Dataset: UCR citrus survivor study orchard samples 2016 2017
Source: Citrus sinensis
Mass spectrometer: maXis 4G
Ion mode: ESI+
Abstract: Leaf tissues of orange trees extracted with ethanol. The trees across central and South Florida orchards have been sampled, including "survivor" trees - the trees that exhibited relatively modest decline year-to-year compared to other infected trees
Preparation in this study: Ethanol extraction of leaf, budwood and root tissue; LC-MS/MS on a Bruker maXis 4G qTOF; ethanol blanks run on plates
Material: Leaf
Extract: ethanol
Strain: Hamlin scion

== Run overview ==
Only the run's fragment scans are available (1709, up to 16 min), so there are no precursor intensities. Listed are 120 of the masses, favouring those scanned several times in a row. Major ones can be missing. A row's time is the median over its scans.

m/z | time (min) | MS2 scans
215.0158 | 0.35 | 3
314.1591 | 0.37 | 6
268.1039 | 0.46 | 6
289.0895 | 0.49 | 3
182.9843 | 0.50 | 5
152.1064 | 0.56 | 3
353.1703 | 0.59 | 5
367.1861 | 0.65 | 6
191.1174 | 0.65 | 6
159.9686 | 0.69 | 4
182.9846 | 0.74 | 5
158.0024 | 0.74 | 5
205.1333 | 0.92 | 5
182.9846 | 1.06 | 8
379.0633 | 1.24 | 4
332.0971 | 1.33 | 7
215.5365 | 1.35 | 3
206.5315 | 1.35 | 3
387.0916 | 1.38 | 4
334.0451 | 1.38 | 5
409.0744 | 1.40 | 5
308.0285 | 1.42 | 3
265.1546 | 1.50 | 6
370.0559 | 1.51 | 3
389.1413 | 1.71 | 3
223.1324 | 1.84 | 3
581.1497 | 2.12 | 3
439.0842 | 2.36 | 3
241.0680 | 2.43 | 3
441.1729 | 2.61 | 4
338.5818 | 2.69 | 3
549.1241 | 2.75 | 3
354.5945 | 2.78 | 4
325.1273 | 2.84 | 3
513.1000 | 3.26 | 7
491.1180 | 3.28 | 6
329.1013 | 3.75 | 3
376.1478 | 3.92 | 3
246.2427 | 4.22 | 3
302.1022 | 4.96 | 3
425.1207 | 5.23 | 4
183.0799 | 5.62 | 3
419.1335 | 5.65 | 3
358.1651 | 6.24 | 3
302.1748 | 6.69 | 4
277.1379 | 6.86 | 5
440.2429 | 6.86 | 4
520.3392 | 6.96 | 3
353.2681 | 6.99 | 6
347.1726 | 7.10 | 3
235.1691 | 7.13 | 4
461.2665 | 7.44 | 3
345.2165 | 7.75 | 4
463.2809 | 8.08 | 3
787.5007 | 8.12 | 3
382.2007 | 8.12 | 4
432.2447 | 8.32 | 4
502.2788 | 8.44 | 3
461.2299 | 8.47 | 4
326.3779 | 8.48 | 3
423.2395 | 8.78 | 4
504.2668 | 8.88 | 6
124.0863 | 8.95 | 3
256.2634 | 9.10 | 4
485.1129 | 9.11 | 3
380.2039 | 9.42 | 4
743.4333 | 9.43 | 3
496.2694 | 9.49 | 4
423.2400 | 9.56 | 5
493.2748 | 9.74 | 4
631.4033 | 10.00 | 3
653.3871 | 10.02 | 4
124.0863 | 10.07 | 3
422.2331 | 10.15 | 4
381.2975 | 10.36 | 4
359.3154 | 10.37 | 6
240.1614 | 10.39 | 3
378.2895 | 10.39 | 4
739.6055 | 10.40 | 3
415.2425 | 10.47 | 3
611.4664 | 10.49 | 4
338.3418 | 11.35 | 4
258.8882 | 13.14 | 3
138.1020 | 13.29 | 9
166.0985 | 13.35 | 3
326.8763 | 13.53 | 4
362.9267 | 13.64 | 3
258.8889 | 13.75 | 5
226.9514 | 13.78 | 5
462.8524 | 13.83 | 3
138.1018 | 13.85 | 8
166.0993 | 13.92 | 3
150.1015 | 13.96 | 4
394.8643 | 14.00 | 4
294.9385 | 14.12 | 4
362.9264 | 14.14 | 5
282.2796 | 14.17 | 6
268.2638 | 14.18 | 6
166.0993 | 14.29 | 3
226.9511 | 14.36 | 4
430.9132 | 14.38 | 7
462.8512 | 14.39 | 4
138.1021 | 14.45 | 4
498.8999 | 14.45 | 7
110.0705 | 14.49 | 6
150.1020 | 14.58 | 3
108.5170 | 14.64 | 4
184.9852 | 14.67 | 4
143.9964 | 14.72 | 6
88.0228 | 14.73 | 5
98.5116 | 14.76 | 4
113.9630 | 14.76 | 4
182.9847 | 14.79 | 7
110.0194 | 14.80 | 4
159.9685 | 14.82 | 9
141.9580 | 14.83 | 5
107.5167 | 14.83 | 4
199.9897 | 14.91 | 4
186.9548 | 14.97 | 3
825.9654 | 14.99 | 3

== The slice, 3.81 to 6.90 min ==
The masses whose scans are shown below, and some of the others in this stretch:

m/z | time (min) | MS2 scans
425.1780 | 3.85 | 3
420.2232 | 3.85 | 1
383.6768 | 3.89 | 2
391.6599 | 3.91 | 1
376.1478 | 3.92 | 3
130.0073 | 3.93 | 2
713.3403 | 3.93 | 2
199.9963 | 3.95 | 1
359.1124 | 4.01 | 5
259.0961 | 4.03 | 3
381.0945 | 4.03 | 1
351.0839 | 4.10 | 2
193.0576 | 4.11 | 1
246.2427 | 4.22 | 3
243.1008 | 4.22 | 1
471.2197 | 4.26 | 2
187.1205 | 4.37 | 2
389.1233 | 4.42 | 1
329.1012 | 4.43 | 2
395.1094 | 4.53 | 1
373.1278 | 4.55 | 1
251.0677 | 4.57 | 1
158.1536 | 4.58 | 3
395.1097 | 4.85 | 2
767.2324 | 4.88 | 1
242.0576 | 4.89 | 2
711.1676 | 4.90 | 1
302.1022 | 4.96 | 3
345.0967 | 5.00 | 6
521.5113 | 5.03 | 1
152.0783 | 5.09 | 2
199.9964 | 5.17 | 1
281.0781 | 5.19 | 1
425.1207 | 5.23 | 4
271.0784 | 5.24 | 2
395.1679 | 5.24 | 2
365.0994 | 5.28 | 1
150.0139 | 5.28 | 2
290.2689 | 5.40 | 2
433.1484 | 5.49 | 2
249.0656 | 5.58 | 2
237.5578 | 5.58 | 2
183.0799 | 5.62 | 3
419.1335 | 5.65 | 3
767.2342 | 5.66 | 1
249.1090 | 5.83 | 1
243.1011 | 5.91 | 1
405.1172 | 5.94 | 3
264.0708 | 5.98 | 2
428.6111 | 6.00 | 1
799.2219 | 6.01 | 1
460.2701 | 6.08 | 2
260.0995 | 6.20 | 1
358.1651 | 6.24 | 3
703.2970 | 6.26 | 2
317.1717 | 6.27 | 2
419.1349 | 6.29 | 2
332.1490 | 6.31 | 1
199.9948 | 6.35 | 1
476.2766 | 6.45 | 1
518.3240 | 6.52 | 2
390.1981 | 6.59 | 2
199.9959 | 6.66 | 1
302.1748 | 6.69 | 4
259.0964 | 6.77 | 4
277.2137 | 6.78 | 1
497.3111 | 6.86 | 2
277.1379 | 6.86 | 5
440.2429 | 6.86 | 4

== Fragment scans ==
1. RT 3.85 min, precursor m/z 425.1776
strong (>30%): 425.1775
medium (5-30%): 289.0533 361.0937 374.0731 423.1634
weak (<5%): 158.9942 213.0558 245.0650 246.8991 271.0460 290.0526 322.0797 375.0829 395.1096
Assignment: Fragments: 245.0650 C10H13O7+, 213.0558 C13H9O3+. Tentative composition C19H30NaO9+.

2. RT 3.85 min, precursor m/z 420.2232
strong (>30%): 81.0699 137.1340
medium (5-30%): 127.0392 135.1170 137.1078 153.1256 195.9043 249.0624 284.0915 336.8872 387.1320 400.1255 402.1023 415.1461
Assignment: Fragments with one fitting formula: 137.1078 C8H13N2+, 135.1170 C10H15+, 81.0699 C6H9+.

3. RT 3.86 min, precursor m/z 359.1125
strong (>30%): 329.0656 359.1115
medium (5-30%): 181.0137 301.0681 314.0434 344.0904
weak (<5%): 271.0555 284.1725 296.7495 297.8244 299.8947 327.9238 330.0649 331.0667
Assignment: Peaks explained: 329.0656 C17H13O7+, 301.0681 C16H13O6+. Ion C19H19O7+, likely [M+H]+ of C19H18O7; structure open.

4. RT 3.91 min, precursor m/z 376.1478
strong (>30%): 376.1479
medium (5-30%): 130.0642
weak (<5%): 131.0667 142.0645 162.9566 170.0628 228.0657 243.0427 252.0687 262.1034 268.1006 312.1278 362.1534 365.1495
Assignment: Ion C18H22N3O6+, likely [M+H]+ of C18H21N3O6; structure open. This scan alone may not settle the call.
Chance of each structure for C18H21N3O6 [M+H]+:
- 0.08 CC(NC(=O)CCC(NC(=O)Cc1c[nH]c2ccccc12)C(=O)O)C(=O)O (in silico)
- 0.03 CCOC(=O)C(NC(=O)C(Cc1c[nH]c2ccccc12)=NO)C(=O)OCC
- 0.89 none of these

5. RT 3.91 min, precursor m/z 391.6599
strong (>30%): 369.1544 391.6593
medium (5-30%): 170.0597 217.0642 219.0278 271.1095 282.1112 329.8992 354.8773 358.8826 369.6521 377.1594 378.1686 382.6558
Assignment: No annotation.

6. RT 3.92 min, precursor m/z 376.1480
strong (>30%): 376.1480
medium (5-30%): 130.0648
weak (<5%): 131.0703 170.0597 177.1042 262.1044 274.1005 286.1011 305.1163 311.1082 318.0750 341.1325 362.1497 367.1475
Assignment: Ion C18H22N3O6+, likely [M+H]+ of C18H21N3O6; structure open. This scan alone may not settle the call.
Chance of each structure for C18H21N3O6 [M+H]+:
- 0.08 CC(NC(=O)CCC(NC(=O)Cc1c[nH]c2ccccc12)C(=O)O)C(=O)O (in silico)
- 0.03 CCOC(=O)C(NC(=O)C(Cc1c[nH]c2ccccc12)=NO)C(=O)OCC
- 0.89 none of these

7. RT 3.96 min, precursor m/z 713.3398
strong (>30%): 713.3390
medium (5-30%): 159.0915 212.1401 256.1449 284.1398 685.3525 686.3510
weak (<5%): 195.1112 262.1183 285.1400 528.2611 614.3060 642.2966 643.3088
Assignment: Assigned ions: 284.1398 C16H18N3O2+, 256.1449 C15H18N3O+, 159.0915 C10H11N2+. Ion C37H45N8O7+, likely [M+H]+ of C37H44N8O7; structure open.
Chance of each structure for C37H44N8O7 [M+H]+:
- 0.21 CC1NC(=O)CNC(=O)CNC(=O)C(Cc2ccccc2)NC(=O)C(Cc2c[nH]c3ccccc23)NC(=O)C2CCCN2C(=O)C2CCCN2C1=O (in silico)
- 0.79 none of these

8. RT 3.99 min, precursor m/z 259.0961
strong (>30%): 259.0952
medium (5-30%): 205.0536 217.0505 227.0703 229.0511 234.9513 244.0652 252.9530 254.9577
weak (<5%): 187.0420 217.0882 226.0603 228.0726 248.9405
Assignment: Fragment formulas: 229.0511 C13H9O4+, 227.0703 C14H11O3+, 217.0505 C12H9O4+. Tentative composition C15H15O4+.

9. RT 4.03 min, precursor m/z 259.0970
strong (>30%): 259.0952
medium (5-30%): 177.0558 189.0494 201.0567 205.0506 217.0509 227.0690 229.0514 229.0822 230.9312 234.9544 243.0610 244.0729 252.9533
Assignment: Assigned product ions: 227.0690 C14H11O3+, 217.0509 C12H9O4+, 205.0506 C11H9O4+, 177.0558 C10H9O3+. Tentative composition C15H15O4+.

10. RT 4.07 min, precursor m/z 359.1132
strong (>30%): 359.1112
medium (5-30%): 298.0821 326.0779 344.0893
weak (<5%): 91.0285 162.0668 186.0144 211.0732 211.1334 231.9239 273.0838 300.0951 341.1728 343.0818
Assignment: Assigned ions: 343.0818 C18H15O7+, 211.0732 C14H11O2+. Ion C19H19O7+, likely [M+H]+ of C19H18O7; structure open.

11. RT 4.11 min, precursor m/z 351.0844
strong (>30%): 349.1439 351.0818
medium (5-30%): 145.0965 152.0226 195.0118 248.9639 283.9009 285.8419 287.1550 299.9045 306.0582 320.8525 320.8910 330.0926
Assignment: Composition C18H16NaO6+; not identified further. Another ion of the same compound would help confirm this. Much of the strong signal is not assigned to this ion.

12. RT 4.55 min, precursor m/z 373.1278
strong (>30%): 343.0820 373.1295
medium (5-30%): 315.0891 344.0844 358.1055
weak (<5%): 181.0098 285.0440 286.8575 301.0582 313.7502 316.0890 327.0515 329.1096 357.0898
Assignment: Ion C20H21O7+, likely [M+H]+ of C20H20O7; structure open.

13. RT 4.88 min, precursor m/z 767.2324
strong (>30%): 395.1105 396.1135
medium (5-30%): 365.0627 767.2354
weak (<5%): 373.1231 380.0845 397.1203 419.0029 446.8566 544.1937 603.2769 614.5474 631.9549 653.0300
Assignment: Composition C40H40NaO14+; not identified further.

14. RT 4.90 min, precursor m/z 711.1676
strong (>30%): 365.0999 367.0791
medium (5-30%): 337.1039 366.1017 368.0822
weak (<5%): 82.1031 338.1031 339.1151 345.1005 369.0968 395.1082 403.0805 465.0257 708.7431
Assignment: Tentative composition C36H32NaO14+.

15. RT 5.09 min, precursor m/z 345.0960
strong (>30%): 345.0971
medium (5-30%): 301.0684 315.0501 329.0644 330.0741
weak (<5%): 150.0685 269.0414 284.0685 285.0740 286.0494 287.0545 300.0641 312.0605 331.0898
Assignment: Assigned ions: 329.0644 C17H13O7+, 315.0501 C16H11O7+, 301.0684 C16H13O6+, 287.0545 C15H11O6+. Ion C18H17O7+, likely [M+H]+ of C18H16O7; structure open.
Chance of each structure for C18H16O7 [M+H]+:
- 0.12 Cirsilineol, COc1cc(-c2cc(=O)c3c(O)c(OC)c(OC)cc3o2)ccc1O
- 0.88 none of these

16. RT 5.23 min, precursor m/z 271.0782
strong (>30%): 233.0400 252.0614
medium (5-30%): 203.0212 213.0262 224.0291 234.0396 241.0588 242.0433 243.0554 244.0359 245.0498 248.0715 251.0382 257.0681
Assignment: No confident match or formula.

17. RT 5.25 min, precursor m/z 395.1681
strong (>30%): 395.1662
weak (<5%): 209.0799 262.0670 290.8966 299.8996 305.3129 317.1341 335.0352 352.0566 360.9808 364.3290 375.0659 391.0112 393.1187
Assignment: Composition C18H28NaO8+; not identified further. Another ion of the same compound would help confirm this.

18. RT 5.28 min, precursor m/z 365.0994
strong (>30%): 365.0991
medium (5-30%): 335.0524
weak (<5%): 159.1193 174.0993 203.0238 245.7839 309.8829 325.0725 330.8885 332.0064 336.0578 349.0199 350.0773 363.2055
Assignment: Composition C19H18NaO6+; not identified further.

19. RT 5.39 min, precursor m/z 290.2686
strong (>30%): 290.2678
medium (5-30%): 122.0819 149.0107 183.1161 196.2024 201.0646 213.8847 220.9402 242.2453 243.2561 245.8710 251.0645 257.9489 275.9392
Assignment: Tentative composition C16H36NO3+.

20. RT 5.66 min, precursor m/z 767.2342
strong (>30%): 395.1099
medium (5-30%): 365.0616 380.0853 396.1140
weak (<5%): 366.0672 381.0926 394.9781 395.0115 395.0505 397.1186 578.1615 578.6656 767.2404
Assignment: Composition C40H40NaO14+; not identified further.

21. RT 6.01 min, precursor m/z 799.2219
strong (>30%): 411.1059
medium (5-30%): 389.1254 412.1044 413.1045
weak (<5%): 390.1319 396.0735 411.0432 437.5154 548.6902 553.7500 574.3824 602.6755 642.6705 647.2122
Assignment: Composition C40H40NaO16+; not identified further.

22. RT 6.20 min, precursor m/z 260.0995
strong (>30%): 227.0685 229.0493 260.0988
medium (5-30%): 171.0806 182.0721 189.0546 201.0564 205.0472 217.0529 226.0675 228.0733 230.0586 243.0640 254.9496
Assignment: Tentative composition C15H15O4+. What was isolated is the M+1 isotope of that ion.

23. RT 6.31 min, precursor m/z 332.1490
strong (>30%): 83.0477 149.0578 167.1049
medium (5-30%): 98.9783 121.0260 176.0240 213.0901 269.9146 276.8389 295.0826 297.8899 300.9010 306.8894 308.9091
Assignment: Assigned ions: 213.0901 C14H13O2+, 167.1049 C10H15O2+, 83.0477 C5H7O+. Tentative composition C18H22NO5+.

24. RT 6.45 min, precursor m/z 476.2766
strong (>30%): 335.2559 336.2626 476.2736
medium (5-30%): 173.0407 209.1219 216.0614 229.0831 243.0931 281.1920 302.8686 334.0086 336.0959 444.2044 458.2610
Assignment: Fragments: 335.2559 C21H35O3+, 229.0831 C7H18O6P+, 216.0614 C5H15NO6P+. LPE 18:3, C23H42NO7P, [M+H]+; lysophosphatidylethanolamine by its class-specific fragments.

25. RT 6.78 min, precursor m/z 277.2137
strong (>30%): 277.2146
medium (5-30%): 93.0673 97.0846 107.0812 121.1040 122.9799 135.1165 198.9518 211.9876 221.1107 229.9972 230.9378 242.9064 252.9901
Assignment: Composition C18H29O2+; not identified further. This scan alone may not settle the call. Much of the strong signal is not assigned to this ion.

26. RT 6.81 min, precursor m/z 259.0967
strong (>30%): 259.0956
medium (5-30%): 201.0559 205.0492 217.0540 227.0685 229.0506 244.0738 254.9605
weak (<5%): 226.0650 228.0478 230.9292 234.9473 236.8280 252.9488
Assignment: Assigned ions: 229.0506 C13H9O4+, 227.0685 C14H11O3+, 205.0492 C11H9O4+, 201.0559 C12H9O3+. Composition C15H15O4+; not identified further.

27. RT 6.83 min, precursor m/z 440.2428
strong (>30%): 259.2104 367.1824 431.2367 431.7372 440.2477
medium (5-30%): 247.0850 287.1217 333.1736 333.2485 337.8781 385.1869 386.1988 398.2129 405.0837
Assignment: Unknown.

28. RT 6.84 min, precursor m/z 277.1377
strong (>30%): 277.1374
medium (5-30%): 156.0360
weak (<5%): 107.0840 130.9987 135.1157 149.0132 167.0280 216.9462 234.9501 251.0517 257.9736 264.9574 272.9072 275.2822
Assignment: No confident match or formula.

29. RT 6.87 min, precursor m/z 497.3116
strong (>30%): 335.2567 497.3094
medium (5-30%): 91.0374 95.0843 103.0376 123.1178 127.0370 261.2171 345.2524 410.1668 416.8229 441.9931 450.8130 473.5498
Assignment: Fragment formulas: 335.2567 C21H35O3+, 95.0843 C7H11+. Tentative composition C27H45O8+.

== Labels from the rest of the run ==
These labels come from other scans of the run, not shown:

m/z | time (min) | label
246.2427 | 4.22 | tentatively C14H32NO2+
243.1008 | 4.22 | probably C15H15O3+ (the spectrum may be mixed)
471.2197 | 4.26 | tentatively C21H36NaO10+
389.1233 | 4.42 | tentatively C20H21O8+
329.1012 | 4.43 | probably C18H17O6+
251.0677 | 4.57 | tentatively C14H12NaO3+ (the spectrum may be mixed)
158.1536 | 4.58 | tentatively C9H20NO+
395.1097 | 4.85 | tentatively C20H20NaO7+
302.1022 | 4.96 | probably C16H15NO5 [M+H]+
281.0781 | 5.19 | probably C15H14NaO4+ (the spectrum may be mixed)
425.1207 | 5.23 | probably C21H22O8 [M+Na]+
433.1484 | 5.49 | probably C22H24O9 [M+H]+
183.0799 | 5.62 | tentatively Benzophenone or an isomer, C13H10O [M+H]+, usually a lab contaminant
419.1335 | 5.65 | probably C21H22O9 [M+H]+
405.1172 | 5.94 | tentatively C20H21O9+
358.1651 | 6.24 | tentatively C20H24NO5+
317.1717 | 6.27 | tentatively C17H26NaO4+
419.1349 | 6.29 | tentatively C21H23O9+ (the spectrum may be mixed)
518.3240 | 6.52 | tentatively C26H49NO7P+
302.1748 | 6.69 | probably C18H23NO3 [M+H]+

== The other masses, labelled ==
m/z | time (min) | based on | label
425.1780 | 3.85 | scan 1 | tentatively C19H30NaO9+
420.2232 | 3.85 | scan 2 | unknown
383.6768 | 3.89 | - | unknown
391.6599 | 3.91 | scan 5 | unknown
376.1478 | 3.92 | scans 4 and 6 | probably C18H21N3O6 [M+H]+
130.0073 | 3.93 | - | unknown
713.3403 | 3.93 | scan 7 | probably C37H44N8O7 [M+H]+
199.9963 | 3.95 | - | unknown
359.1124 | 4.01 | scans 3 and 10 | probably C19H18O7 [M+H]+
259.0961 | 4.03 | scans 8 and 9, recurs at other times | tentatively C15H15O4+ (perhaps background, or a peak's tail)
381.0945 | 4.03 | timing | probably [M+Na]+ of the molecule that gives 359.1124 (C19H18O7)
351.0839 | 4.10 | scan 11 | probably C18H16NaO6+ (the spectrum may be mixed)
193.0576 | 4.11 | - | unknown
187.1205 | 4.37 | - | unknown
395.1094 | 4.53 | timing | probably [M+Na]+ of the molecule that gives 373.1278 (C20H20O7)
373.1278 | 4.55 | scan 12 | probably C20H20O7 [M+H]+
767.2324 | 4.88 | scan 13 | C40H40NaO14+
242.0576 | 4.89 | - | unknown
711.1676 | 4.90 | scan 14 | tentatively C36H32NaO14+
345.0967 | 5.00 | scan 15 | probably C18H16O7 [M+H]+
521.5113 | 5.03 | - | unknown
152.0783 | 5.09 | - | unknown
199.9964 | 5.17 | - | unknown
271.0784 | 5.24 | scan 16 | unknown
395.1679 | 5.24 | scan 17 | probably C18H28NaO8+
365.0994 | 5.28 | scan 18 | C19H18NaO6+
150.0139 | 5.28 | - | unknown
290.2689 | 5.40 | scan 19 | tentatively C16H36NO3+
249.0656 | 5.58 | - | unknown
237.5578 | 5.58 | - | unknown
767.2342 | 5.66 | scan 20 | C40H40NaO14+
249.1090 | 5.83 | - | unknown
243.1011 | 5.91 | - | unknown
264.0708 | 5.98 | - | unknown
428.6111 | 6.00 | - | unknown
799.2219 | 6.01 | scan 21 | C40H40NaO16+
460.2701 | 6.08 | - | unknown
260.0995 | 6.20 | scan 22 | perhaps an isotope peak of C15H15O4+
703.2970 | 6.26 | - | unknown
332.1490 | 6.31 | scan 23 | tentatively C18H22NO5+
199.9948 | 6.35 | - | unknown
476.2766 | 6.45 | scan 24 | LPE 18:3, C23H42NO7P [M+H]+
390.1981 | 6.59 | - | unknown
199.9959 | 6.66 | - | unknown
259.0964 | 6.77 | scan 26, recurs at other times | probably C15H15O4+ (perhaps background, or a peak's tail)
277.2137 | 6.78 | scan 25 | probably C18H29O2+ (the spectrum may be mixed)
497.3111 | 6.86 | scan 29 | tentatively C27H45O8+
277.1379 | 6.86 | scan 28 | unknown
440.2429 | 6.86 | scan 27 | unknown

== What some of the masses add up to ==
- At 4.01 min, 2 masses probably come from one molecule, C19H18O7: 359.1124 [M+H]+ and 381.0945 [M+Na]+.
- At 4.55 min, 2 masses probably come from one molecule, C20H20O7: 373.1278 [M+H]+ and 395.1094 [M+Na]+.